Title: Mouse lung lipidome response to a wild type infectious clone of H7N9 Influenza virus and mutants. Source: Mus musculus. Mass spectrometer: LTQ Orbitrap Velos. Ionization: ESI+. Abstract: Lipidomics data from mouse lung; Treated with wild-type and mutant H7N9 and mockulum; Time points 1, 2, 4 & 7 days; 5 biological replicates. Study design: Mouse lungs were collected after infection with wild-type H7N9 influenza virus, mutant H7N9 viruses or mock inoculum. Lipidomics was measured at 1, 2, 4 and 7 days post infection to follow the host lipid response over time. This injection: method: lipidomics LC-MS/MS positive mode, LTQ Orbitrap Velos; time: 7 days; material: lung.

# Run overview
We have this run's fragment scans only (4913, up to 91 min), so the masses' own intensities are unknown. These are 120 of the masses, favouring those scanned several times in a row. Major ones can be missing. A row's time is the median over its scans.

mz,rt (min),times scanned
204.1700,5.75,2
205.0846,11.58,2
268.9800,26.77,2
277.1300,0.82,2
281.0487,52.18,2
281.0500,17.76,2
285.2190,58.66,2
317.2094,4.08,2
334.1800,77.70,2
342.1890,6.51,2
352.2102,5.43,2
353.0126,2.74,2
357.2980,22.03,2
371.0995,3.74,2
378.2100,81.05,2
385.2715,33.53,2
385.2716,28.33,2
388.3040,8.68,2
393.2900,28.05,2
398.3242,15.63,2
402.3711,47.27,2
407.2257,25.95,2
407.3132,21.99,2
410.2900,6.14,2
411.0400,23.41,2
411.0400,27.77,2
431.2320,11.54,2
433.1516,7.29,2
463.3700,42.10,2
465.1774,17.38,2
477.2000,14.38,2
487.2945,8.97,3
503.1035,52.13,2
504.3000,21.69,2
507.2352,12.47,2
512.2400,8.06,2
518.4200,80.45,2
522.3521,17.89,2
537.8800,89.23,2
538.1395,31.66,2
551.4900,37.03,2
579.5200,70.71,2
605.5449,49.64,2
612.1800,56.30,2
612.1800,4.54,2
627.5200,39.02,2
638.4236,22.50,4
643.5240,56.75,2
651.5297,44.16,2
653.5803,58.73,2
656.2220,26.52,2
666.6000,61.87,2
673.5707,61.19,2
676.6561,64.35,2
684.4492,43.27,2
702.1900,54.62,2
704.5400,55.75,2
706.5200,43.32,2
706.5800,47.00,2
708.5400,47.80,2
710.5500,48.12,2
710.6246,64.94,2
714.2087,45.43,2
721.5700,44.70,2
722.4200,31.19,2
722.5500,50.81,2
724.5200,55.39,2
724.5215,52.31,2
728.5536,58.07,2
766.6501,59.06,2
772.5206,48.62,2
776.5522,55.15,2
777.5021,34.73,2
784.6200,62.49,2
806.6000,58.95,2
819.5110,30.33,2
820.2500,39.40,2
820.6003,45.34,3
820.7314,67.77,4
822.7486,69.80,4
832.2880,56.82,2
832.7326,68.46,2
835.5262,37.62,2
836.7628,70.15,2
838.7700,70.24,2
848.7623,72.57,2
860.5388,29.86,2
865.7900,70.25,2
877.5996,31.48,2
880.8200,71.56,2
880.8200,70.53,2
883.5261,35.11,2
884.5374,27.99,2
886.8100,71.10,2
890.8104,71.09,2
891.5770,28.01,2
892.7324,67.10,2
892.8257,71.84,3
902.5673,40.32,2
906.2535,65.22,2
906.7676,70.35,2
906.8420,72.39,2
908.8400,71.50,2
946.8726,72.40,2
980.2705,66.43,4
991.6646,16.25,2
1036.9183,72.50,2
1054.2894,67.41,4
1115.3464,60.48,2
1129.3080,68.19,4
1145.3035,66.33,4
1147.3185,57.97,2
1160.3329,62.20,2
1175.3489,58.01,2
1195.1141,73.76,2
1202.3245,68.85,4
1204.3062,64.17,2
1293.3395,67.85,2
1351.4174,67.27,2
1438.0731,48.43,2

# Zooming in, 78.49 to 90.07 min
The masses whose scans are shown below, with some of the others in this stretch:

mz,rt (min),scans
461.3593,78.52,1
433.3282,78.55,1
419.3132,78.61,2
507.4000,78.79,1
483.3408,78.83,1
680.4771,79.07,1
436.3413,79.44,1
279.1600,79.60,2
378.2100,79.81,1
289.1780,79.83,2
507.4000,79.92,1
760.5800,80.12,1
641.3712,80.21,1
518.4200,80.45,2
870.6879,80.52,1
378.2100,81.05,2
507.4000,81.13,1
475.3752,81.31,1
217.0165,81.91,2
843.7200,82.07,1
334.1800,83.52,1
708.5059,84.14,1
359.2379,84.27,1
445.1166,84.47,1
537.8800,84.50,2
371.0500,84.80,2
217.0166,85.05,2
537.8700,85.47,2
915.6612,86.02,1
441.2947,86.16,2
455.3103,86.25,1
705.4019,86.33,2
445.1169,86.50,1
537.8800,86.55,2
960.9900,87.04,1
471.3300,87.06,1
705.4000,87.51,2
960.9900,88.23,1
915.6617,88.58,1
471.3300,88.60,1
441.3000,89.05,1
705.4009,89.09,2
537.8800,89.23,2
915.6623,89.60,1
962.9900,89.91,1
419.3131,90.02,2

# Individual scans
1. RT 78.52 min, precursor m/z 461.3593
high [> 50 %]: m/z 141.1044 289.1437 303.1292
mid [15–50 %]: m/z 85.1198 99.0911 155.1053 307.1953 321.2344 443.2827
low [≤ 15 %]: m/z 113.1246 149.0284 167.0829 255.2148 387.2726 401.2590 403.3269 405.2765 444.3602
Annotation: Composition C29H49O4+; not identified further. This scan alone may not settle the call. Much of the strong signal is not assigned to this ion.

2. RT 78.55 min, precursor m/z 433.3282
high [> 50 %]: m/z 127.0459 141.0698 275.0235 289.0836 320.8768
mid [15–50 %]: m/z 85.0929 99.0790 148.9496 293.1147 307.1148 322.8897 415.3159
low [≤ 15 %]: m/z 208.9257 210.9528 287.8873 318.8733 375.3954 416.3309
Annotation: Best ion formula, uncertain: C27H45O4+. Much of the strong signal is not assigned to this ion.

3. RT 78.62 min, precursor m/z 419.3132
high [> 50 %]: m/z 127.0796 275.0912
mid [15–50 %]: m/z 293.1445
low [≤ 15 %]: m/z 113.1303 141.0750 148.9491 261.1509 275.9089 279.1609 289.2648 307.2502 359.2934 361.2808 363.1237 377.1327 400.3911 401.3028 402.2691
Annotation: Best ion formula, uncertain: C26H43O4+. Much of the strong signal is not assigned to this ion.

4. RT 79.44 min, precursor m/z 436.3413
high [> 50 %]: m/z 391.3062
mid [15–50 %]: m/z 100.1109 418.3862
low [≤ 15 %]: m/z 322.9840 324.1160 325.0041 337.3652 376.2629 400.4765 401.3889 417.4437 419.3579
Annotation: By mass alone: 100.1109 C6H14N+. Candidate ion formulas, none certain: C26H46NO4+ 0.11. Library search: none.

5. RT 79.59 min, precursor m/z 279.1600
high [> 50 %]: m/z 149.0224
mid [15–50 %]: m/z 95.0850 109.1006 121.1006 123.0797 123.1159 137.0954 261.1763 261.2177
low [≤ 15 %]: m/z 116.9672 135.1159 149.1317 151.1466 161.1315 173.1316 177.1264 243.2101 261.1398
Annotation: By mass alone: 173.1316 C13H17+, 161.1315 C12H17+, 151.1466 C11H19+, 149.1317 C11H17+, 137.0954 C9H13O+, 135.1159 C10H15+, 123.1159 C9H15+, 121.1006 C9H13+, 109.1006 C8H13+, 95.0850 C7H11+. Candidate ion formulas, none certain: C13H27O4S+ 0.27. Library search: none.

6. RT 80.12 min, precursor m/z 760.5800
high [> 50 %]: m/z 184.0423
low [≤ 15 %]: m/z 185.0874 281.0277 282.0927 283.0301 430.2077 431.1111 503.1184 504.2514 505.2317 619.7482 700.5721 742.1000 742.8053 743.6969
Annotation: Composition C42H83NO8P+; not identified further. Estimated probability 0.92.

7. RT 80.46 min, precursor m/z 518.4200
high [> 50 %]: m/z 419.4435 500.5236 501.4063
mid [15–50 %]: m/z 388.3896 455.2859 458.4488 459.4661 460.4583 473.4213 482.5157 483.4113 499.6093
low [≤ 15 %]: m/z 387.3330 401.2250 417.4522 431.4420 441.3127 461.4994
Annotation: Best ion formula, uncertain: C32H56NO4+. This scan alone may not settle the call.

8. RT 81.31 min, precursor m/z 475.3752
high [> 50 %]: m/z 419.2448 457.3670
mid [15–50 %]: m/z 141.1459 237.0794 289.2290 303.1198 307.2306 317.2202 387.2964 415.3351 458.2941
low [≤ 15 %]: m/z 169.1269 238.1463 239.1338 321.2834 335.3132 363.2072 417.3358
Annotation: Best ion formula, uncertain: C30H51O4+. Much of the strong signal is not assigned to this ion.

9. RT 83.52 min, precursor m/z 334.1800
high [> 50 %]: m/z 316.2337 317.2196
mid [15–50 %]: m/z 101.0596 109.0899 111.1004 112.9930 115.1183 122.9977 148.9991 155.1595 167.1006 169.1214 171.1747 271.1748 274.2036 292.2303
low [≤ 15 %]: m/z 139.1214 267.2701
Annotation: By mass alone: 101.0596 C5H9O2+. No confident formula. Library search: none.

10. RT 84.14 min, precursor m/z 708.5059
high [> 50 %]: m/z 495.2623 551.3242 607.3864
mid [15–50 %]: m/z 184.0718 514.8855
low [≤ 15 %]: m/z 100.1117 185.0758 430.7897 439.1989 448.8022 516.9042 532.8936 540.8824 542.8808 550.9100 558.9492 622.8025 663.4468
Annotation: Losses from the precursor: C2H7N to 663.4468. Candidate ion formulas, none certain: C44H71NO4P+ 0.09. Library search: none.

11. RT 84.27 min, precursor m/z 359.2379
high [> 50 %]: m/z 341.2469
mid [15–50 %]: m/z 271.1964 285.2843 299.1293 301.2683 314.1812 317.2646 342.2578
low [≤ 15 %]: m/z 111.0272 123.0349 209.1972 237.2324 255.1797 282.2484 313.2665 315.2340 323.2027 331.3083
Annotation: Losses from the precursor: C2H7N to 314.1812. No confident formula. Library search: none.

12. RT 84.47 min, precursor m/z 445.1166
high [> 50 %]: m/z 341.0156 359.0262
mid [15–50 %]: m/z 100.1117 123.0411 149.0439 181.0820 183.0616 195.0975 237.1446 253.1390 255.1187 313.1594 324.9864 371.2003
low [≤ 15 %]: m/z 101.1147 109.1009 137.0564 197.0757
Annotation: By mass alone: 109.1009 C8H13+, 100.1117 C6H14N+. No confident formula. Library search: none.

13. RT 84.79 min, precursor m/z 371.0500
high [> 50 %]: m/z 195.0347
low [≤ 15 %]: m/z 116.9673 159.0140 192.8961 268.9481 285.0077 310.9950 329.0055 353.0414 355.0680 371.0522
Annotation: Candidate ion formulas, none certain: C15H16FN2O4S2+ 0.36. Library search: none.

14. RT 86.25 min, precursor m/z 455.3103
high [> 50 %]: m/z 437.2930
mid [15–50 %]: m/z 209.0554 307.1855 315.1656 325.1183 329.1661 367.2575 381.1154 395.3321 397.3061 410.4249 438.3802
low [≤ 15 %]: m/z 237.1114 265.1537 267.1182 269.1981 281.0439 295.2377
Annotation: Best ion formula, uncertain: C27H44NaO4+. This scan alone may not settle the call.

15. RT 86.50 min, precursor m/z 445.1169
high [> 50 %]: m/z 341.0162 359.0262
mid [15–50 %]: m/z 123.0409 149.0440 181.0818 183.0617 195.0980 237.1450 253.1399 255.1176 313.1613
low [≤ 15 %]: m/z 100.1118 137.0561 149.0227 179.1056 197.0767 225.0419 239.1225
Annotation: By mass alone: 100.1118 C6H14N+. No confident formula. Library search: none.

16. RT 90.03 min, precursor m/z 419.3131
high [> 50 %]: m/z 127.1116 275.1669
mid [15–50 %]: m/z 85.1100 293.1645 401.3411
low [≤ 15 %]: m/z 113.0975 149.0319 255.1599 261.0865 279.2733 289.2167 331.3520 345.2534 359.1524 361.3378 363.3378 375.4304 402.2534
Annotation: Best ion formula, uncertain: C26H43O4+. Much of the strong signal is not assigned to this ion.

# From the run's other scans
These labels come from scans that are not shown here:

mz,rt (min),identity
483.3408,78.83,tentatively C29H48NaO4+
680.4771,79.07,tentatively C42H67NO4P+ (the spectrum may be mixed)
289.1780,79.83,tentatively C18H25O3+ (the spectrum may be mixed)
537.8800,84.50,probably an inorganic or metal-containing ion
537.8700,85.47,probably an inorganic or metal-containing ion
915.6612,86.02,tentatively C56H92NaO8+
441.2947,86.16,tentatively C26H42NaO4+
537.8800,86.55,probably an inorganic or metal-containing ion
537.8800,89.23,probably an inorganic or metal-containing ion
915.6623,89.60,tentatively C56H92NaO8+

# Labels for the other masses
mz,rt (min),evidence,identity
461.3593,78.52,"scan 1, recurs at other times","probably C29H49O4+ (the spectrum may be mixed) (perhaps background, or a peak's tail)"
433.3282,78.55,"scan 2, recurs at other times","tentatively C27H45O4+ (the spectrum may be mixed) (perhaps background, or a peak's tail)"
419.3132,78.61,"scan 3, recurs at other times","tentatively C26H43O4+ (the spectrum may be mixed) (perhaps background, or a peak's tail)"
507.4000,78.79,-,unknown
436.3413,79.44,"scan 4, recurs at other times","unknown (perhaps background, or a peak's tail)"
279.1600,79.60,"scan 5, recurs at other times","unknown (perhaps background, or a peak's tail)"
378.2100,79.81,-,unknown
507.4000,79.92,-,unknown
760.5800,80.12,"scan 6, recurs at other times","C42H83NO8P+ (perhaps background, or a peak's tail)"
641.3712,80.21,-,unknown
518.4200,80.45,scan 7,tentatively C32H56NO4+
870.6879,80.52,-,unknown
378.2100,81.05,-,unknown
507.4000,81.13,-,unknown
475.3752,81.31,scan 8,tentatively C30H51O4+ (the spectrum may be mixed)
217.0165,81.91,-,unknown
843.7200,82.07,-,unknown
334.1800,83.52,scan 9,unknown
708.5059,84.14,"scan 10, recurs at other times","unknown (perhaps background, or a peak's tail)"
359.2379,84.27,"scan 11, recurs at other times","unknown (perhaps background, or a peak's tail)"
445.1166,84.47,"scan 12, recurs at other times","unknown (perhaps background, or a peak's tail)"
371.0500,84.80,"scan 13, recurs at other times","unknown (perhaps background, or a peak's tail)"
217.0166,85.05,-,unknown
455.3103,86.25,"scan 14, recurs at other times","tentatively C27H44NaO4+ (perhaps background, or a peak's tail)"
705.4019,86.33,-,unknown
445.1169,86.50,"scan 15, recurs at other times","unknown (perhaps background, or a peak's tail)"
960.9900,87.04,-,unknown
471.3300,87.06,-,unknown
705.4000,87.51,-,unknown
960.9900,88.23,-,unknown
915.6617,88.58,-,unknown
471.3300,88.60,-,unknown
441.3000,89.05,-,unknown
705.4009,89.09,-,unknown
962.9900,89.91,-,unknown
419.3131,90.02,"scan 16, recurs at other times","tentatively C26H43O4+ (the spectrum may be mixed) (perhaps background, or a peak's tail)"